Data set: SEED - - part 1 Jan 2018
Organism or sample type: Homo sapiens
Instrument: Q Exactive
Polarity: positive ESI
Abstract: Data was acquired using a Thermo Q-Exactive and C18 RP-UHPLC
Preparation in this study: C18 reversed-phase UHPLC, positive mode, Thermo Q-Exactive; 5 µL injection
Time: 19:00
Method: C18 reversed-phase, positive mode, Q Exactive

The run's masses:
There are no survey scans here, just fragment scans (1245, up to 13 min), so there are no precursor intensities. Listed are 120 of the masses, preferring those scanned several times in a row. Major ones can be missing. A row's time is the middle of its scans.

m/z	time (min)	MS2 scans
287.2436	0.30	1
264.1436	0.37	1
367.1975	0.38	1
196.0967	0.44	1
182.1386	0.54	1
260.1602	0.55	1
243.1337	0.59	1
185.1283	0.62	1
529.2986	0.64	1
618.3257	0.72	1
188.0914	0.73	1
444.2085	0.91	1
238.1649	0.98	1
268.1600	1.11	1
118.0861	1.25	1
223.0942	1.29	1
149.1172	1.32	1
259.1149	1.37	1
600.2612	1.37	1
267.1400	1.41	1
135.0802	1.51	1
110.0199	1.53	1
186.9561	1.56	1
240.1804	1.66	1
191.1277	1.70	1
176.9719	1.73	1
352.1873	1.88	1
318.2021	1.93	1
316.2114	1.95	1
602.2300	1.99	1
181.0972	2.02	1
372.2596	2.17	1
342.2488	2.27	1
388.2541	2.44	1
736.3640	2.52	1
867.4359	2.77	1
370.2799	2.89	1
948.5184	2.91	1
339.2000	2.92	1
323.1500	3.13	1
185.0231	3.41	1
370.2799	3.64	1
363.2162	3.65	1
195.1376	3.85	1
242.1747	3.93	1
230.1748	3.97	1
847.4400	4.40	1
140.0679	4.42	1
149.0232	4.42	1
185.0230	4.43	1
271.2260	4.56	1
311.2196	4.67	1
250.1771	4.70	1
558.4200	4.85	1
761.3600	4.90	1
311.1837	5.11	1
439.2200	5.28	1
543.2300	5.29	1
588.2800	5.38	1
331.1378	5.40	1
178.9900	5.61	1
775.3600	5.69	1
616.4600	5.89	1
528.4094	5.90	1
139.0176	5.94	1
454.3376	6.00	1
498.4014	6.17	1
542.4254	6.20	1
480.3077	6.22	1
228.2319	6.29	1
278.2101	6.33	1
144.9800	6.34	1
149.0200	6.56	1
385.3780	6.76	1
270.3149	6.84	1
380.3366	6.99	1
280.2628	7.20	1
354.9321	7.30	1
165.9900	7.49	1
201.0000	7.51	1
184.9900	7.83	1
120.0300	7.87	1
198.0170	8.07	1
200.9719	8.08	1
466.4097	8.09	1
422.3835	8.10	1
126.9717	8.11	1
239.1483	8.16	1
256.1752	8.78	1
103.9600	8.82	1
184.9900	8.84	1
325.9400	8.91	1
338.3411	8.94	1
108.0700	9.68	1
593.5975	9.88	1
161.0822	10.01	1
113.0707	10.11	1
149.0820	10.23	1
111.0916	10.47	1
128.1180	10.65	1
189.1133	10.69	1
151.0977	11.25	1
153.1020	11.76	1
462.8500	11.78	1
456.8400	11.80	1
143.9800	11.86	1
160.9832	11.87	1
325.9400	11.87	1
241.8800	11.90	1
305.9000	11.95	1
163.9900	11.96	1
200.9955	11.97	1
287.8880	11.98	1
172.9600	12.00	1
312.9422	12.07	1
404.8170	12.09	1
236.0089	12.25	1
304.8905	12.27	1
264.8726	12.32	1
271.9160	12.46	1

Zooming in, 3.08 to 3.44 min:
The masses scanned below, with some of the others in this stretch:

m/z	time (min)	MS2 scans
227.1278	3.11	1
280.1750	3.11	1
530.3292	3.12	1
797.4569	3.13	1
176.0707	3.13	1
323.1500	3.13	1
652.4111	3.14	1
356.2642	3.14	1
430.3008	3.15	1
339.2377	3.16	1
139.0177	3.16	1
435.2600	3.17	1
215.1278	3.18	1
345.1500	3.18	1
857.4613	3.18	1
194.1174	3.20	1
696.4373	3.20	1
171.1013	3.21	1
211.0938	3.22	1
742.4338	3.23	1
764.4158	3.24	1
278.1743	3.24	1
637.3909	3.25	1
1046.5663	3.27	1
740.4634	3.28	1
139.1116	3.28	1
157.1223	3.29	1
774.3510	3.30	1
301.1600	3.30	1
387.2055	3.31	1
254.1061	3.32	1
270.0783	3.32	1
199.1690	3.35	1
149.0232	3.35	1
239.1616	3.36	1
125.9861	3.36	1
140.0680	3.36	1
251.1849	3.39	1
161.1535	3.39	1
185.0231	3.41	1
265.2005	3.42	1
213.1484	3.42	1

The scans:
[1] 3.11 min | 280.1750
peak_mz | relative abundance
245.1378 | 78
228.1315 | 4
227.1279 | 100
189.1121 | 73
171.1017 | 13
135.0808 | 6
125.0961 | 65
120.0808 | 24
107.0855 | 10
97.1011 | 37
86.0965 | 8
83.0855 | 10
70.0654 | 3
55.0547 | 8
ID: The ion is C12H26NO6+. (p = 1.00).
Assigned peaks:
245.1378: C12H21O5+ (H2O + NH3 lost)
227.1279: C12H19O4+ (2 H2O + NH3 lost)
189.1121: C9H17O4+ (C3H9NO2 lost)
171.1017: C9H15O3+
135.0808: C9H11O+
125.0961: C8H13O+
107.0855: C8H11+
97.1011: C7H13+
83.0855: C6H11+
55.0547: C4H7+

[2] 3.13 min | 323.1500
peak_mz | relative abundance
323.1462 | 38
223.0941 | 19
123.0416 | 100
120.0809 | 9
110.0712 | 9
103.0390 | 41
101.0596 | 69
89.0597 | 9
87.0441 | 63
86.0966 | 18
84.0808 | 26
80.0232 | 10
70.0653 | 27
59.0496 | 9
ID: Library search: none. No confident formula. Fragments with one fitting formula: 120.0809 C8H10N+, 110.0712 C5H8N3+, 103.0390 C4H7O3+, 101.0596 C5H9O2+, 89.0597 C4H9O2+, 87.0441 C4H7O2+, 86.0966 C5H12N+, 84.0808 C5H10N+, 70.0653 C4H8N+, 59.0496 C3H7O+. Often a marker: 86.0966 (leucine or isoleucine immonium), 84.0808 (lysine or pipecolate immonium), 70.0653 (proline immonium); isomers are possible.

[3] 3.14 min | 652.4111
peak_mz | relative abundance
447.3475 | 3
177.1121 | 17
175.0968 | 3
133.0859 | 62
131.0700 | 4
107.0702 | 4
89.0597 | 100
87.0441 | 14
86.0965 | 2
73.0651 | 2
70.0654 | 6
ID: Best ion formula, uncertain: C28H62NO15+. (p = 0.90). Likely class: Organooxygen compounds.
Assigned peaks:
177.1121: C8H17O4+
133.0859: C6H13O3+
89.0597: C4H9O2+
87.0441: C4H7O2+

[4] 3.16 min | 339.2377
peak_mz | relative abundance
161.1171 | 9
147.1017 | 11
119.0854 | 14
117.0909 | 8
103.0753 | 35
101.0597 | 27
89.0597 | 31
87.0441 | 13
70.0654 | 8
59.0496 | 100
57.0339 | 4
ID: Likely formula C16H34O7 ([M+H]+, ion C16H35O7+). (p = 0.97).
Assigned peaks:
161.1171: C8H17O3+
147.1017: C7H15O3+
119.0854: C9H11+
117.0909: C6H13O2+
103.0753: C5H11O2+
101.0597: C5H9O2+
89.0597: C4H9O2+
87.0441: C4H7O2+
59.0496: C3H7O+
57.0339: C3H5O+

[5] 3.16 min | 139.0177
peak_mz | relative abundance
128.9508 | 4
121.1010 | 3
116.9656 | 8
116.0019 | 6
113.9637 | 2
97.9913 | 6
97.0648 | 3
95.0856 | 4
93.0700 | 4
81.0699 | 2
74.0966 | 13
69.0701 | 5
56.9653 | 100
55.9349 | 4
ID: Reads as inorganic or metal-containing ion. (p = 0.80)

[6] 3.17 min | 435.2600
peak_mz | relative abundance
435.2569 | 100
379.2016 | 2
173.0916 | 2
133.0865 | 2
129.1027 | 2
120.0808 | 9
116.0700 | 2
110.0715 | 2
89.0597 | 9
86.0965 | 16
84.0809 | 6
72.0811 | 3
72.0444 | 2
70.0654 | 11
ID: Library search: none. Formula candidates: C22H35N4O5+, score 0.29. Fragments with one fitting formula: 173.0916 C7H13N2O3+, 133.0865 C6H13O3+, 129.1027 C6H13N2O+, 120.0808 C8H10N+, 116.0700 C5H10NO2+, 110.0715 C5H8N3+, 89.0597 C4H9O2+, 86.0965 C5H12N+, 84.0809 C5H10N+, 72.0811 C4H10N+, 72.0444 C3H6NO+, 70.0654 C4H8N+. Often a marker: 120.0808 (phenylalanine immonium), 89.0597 (polyethylene glycol unit), 86.0965 (leucine or isoleucine immonium); isomers are possible.

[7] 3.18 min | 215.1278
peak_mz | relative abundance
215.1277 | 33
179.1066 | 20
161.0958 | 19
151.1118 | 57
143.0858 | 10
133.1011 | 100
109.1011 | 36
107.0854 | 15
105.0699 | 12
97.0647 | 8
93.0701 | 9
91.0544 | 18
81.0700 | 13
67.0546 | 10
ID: Tentatively the lipid FA 11:2;O2 (C11H18O4, [M+H]+). (p = 0.60).
Assigned peaks:
215.1277: C11H19O4+ (precursor)
179.1066: C11H15O2+ (2 H2O lost)
161.0958: C11H13O+ (3 H2O lost)
151.1118: C10H15O+ (CH2O2 + H2O lost)
143.0858: C11H11+
133.1011: C10H13+
109.1011: C8H13+
107.0854: C8H11+
105.0699: C8H9+
97.0647: C6H9O+
93.0701: C7H9+
91.0544: C7H7+
81.0700: C6H9+
67.0546: C5H7+

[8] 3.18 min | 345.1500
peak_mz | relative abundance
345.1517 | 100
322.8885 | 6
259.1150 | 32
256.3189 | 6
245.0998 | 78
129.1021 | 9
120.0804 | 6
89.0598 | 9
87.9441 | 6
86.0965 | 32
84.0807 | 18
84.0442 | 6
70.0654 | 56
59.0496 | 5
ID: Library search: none. No confident formula. Fragments with one fitting formula: 129.1021 C6H13N2O+, 120.0804 C8H10N+, 89.0598 C4H9O2+, 86.0965 C5H12N+, 84.0807 C5H10N+, 84.0442 C4H6NO+, 70.0654 C4H8N+, 59.0496 C3H7O+. Often a marker: 86.0965 (leucine or isoleucine immonium), 84.0807 (lysine or pipecolate immonium), 70.0654 (proline immonium); isomers are possible.

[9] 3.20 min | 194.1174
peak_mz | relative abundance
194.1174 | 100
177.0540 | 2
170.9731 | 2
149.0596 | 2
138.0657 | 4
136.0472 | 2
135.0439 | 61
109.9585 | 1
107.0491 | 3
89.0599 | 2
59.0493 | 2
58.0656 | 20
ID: Tentatively (4-carboxyphenyl)methyl-trimethylazanium, C[N+](C)(C)Cc1ccc(C(=O)O)cc1 (C11H16NO2, [M]+). (p = 0.56).
Assigned peaks:
194.1174: C11H16NO2+ (precursor)
135.0439: C8H7O2+ (C3H9N lost)
107.0491: C7H7O+ (C4H9NO lost)
58.0656: C3H8N+
Possible structures for C11H16NO2 [M]+ (probability):
(4-carboxyphenyl)methyl-trimethylazanium, C[N+](C)(C)Cc1ccc(C(=O)O)cc1, p=0.56
(3-carboxyphenyl)methyl-trimethylazanium, C[N+](C)(C)Cc1cccc(C(=O)O)c1, p=0.06
none of these, p=0.38

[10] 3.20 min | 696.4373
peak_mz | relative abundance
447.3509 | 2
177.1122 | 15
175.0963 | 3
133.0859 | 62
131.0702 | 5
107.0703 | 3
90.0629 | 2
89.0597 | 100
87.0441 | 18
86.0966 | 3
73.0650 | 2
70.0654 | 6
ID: Likely HO-PEG15-OH, OCCOCCOCCOCCOCCOCCOCCOCCOCCOCCOCCOCCOCCOCCOCCO (C30H62O16, [M+NH4]+). (p = 0.89). Likely class: Organooxygen compounds.
Assigned peaks:
177.1122: C8H17O4+
133.0859: C6H13O3+
131.0702: C6H11O3+
89.0597: C4H9O2+
87.0441: C4H7O2+
Possible structures for C30H62O16 [M+NH4]+ (probability):
HO-PEG15-OH, OCCOCCOCCOCCOCCOCCOCCOCCOCCOCCOCCOCCOCCOCCOCCO, p=0.89
none of these, p=0.11

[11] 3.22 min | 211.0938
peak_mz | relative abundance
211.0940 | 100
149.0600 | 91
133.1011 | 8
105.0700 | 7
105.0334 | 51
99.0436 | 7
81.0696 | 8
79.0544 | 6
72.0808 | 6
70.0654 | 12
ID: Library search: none. No confident formula. Fragments with one fitting formula: 81.0696 C6H9+, 72.0808 C4H10N+, 70.0654 C4H8N+.

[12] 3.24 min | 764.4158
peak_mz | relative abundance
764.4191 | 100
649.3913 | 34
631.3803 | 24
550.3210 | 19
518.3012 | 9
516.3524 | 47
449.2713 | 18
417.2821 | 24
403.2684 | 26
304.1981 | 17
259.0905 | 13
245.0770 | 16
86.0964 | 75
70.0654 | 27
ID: Likely formula C34H59N7O11 ([M+Na]+, ion C34H59N7NaO11+). (p = 0.76).
Assigned peaks:
764.4191: C34H59N7NaO11+ (precursor)
304.1981: C12H26N5O4+
245.0770: C9H13N2O6+
86.0964: C5H12N+
70.0654: C4H8N+

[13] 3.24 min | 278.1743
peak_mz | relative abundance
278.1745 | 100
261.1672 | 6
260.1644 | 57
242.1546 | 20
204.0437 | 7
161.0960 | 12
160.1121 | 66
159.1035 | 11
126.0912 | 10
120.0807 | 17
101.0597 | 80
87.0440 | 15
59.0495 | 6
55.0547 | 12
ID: Likely formula C16H23NO3 ([M+H]+, ion C16H24NO3+). (p = 0.97). Likely class: Organooxygen compounds.
Assigned peaks:
278.1745: C16H24NO3+ (precursor)
260.1644: C16H22NO2+ (H2O lost)
242.1546: C16H20NO+ (2 H2O lost)
161.0960: C11H13O+
160.1121: C11H14N+
159.1035: C11H13N+•
126.0912: C7H12NO+
120.0807: C8H10N+
101.0597: C5H9O2+
87.0440: C4H7O2+
59.0495: C3H7O+
55.0547: C4H7+

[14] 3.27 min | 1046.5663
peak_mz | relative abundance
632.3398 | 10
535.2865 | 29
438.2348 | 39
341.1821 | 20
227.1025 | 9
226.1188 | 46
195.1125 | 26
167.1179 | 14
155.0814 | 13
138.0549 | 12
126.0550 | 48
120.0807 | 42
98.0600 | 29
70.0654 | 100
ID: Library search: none. No confident formula. Fragments with one fitting formula: 167.1179 C9H15N2O+, 155.0814 C7H11N2O2+, 138.0549 C7H8NO2+, 126.0550 C6H8NO2+, 120.0807 C8H10N+, 98.0600 C5H8NO+, 70.0654 C4H8N+. Often a marker: 120.0807 (phenylalanine immonium), 70.0654 (proline immonium); isomers are possible.

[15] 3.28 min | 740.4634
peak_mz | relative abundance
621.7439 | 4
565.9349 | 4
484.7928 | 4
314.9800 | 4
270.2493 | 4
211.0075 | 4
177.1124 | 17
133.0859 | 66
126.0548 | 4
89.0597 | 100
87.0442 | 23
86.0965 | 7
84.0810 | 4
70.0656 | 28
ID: The ion is C32H70NO17+. (p = 0.91). Likely class: Organooxygen compounds.
Assigned peaks:
211.0075: C5H7O9+
177.1124: C8H17O4+
133.0859: C6H13O3+
89.0597: C4H9O2+
87.0442: C4H7O2+

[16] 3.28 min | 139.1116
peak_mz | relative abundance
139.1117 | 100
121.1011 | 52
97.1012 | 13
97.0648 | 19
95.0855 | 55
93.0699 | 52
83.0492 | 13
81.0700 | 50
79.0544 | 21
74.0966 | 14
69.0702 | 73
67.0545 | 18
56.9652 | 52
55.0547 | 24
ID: The ion is C9H15O+. (p = 1.00).
Assigned peaks:
139.1117: C9H15O+ (precursor)
121.1011: C9H13+ (H2O lost)
97.1012: C7H13+ (C2H2O lost)
97.0648: C6H9O+ (C3H6 lost)
95.0855: C7H11+ (C2H4O lost)
93.0699: C7H9+ (C2H6O lost)
83.0492: C5H7O+ (C4H8 lost)
81.0700: C6H9+ (C3H6O lost)
79.0544: C6H7+ (C3H8O lost)
69.0702: C5H9+ (C4H6O lost)
67.0545: C5H7+ (C4H8O lost)
55.0547: C4H7+ (C5H8O lost)

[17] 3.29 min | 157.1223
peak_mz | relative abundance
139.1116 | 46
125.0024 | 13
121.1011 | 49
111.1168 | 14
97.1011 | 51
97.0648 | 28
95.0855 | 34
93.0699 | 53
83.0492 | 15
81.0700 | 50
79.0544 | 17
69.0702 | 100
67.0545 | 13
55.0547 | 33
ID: Tentatively Delta-nonalactone, CCCCC1CCCC(=O)O1 or a related isomer (C9H16O2, [M+H]+). (p = 0.50). Likely class: Lactones.
Assigned peaks:
139.1116: C9H15O+ (H2O lost)
121.1011: C9H13+ (2 H2O lost)
111.1168: C8H15+ (CH2O2 lost)
97.1011: C7H13+ (C2H4O2 lost)
97.0648: C6H9O+ (C3H8O lost)
95.0855: C7H11+ (C2H6O2 lost)
93.0699: C7H9+
83.0492: C5H7O+ (C4H10O lost)
81.0700: C6H9+ (C3H8O2 lost)
79.0544: C6H7+
69.0702: C5H9+ (C4H8O2 lost)
67.0545: C5H7+ (C4H10O2 lost)
55.0547: C4H7+
Possible structures for C9H16O2 [M+H]+ (probability):
Delta-nonalactone, CCCCC1CCCC(=O)O1, p=0.28
-Nonanolactone, CCCCCC1CCC(=O)O1, p=0.14
3-Methyl-4-octanolide, CCCCC1OC(=O)CC1C, p=0.05
4-Hydroxynonenal, CCCCCC(O)C=CC=O, p=0.03
none of these, p=0.50

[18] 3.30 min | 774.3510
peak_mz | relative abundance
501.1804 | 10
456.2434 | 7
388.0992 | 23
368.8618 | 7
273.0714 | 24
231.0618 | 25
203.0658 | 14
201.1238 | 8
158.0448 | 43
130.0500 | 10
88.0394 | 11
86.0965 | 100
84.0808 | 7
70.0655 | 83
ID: Likely formula C32H51N7O15 ([M+H]+, ion C32H52N7O15+). A better scan would help confirm this. (p = 0.81).
Assigned peaks:
273.0714: C10H13N2O7+
203.0658: C7H11N2O5+
201.1238: C9H17N2O3+
158.0448: C6H8NO4+
130.0500: C5H8NO3+
88.0394: C3H6NO2+
86.0965: C5H12N+
84.0808: C5H10N+
70.0655: C4H8N+

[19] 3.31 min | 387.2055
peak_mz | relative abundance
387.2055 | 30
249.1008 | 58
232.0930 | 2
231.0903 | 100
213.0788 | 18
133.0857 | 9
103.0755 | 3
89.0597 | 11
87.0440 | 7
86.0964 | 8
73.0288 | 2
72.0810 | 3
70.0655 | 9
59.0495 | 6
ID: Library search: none. Formula candidates: C17H31N4O4S+, score 0.15. Fragments with one fitting formula: 133.0857 C6H13O3+, 89.0597 C4H9O2+, 87.0440 C4H7O2+, 86.0964 C5H12N+, 70.0655 C4H8N+, 59.0495 C3H7O+.

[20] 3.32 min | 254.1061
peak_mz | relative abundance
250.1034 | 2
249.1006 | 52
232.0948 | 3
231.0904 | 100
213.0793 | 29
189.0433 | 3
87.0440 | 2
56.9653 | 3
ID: Reads as metal adduct ion. (p = 0.59)

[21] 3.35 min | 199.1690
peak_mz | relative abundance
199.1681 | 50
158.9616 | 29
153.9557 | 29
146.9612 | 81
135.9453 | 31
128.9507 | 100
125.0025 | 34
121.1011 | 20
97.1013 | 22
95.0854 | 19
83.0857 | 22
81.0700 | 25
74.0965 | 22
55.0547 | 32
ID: Likely formula C12H22O2 ([M+H]+, ion C12H23O2+). Some main peaks are unassigned, so the spectrum may be mixed.

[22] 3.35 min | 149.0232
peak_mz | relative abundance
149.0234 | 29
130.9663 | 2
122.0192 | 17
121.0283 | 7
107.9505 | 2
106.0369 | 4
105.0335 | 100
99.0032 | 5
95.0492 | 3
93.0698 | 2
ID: The ion is C8H5O3+. (p = 0.99).
Assigned peaks:
149.0234: C8H5O3+ (precursor)
121.0283: C7H5O2+ (CO lost)
105.0335: C7H5O+ (CO2 lost)

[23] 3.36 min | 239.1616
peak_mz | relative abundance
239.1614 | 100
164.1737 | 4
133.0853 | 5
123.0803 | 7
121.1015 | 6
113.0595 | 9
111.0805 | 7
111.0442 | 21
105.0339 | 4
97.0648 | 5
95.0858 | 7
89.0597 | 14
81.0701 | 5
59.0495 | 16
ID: Best ion formula, uncertain: C12H24NaO3+. This spectrum alone may not be enough to confirm it. (p = 0.64).
Assigned peaks:
239.1614: C12H24NaO3+ (precursor)
123.0803: C8H11O+
121.1015: C9H13+
113.0595: C6H9O2+
111.0805: C7H11O+
97.0648: C6H9O+
95.0858: C7H11+
81.0701: C6H9+
59.0495: C3H7O+

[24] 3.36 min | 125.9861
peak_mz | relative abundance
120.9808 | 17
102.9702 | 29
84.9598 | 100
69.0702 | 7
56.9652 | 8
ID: Likely calcium adduct ion: CaC3H4NO2+. (p = 0.65)

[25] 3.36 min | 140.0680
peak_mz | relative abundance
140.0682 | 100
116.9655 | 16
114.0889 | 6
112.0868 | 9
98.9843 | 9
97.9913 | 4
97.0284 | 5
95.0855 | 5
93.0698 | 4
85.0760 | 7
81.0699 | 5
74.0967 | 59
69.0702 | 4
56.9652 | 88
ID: The ion is C5H11NNaO2+. This ion alone may not settle the call. Some main peaks are unassigned, so the spectrum may be mixed.

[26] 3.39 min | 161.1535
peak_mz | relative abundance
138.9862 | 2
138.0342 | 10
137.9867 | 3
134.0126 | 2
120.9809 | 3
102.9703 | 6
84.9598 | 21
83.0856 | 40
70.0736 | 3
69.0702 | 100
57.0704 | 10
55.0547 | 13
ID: Likely formula C9H20O2 ([M+H]+, ion C9H21O2+). (p = 0.99).
Assigned peaks:
83.0856: C6H11+
69.0702: C5H9+
57.0704: C4H9+
55.0547: C4H7+
Possible structures for C9H20O2 [M+H]+ (probability):
1,9-Nonanediol, OCCCCCCCCCO, p=0.10
none of these, p=0.90

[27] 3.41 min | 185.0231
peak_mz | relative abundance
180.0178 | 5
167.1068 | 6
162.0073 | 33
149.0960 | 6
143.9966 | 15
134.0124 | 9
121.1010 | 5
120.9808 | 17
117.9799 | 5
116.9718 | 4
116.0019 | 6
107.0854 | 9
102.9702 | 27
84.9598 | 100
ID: Likely calcium adduct ion: CaC5H9N2O3+. (p = 0.93)

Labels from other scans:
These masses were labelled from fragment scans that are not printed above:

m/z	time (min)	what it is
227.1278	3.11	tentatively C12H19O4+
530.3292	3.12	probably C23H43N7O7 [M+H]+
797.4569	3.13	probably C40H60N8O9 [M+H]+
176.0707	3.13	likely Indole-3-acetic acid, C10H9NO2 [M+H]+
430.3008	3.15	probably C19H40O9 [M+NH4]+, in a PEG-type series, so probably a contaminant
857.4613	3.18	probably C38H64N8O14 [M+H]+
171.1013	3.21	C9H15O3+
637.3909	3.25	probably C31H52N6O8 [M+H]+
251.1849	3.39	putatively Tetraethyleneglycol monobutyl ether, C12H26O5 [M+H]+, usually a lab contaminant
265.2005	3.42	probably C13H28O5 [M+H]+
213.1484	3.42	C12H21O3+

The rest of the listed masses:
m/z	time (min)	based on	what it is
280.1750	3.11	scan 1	C12H26NO6+
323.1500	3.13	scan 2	unknown
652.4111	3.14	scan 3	tentatively C28H62NO15+, in a PEG-type series, so probably a contaminant
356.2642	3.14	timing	probably [M+NH4]+ of the molecule that gives 339.2377 (C16H34O7)
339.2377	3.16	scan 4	probably C16H34O7 [M+H]+
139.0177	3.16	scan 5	probably an inorganic or metal-containing ion
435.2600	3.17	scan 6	unknown
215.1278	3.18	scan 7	tentatively FA 11:2;O2, C11H18O4 [M+H]+
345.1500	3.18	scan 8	unknown
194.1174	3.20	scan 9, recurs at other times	tentatively (4-carboxyphenyl)methyl-trimethylazanium, C11H16NO2 [M]+, usually a lab contaminant (perhaps background, or a peak's tail)
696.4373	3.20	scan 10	likely HO-PEG15-OH, C30H62O16 [M+NH4]+, usually a lab contaminant
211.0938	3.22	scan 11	unknown
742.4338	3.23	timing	probably [M+H]+ of the molecule that gives 764.4158 (C34H59N7O11)
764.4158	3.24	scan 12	probably C34H59N7O11 [M+Na]+
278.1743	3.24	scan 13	probably C16H23NO3 [M+H]+
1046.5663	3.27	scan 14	unknown
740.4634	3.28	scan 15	C32H70NO17+, in a PEG-type series, so probably a contaminant
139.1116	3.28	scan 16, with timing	probably [M+H-H2O]+ of the molecule that gives 157.1223 (tentatively Delta-nonalactone or an isomer)
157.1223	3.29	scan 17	tentatively Delta-nonalactone or an isomer, C9H16O2 [M+H]+
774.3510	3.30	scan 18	probably C32H51N7O15 [M+H]+
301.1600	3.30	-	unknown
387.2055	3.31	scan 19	unknown
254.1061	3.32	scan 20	probably a metal adduct ion
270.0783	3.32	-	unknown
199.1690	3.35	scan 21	probably C12H22O2 [M+H]+ (the spectrum may be mixed)
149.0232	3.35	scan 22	C8H5O3+
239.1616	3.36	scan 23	tentatively C12H24NaO3+
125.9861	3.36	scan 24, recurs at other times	probably a calcium adduct ion (perhaps background, or a peak's tail)
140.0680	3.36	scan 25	probably C5H11NNaO2+ (the spectrum may be mixed)
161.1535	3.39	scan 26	probably C9H20O2 [M+H]+
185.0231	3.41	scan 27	probably a calcium adduct ion

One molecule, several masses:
- At 3.16 min, 2 masses probably come from one molecule, C16H34O7: 339.2377 [M+H]+ and 356.2642 [M+NH4]+.
- At 3.24 min, 2 masses probably come from one molecule, C34H59N7O11: 764.4158 [M+Na]+ and 742.4338 [M+H]+.
- At 3.29 min, 2 masses probably come from one molecule, tentatively Delta-nonalactone or an isomer (C9H16O2): 157.1223 [M+H]+ and 139.1116 [M+H-H2O]+.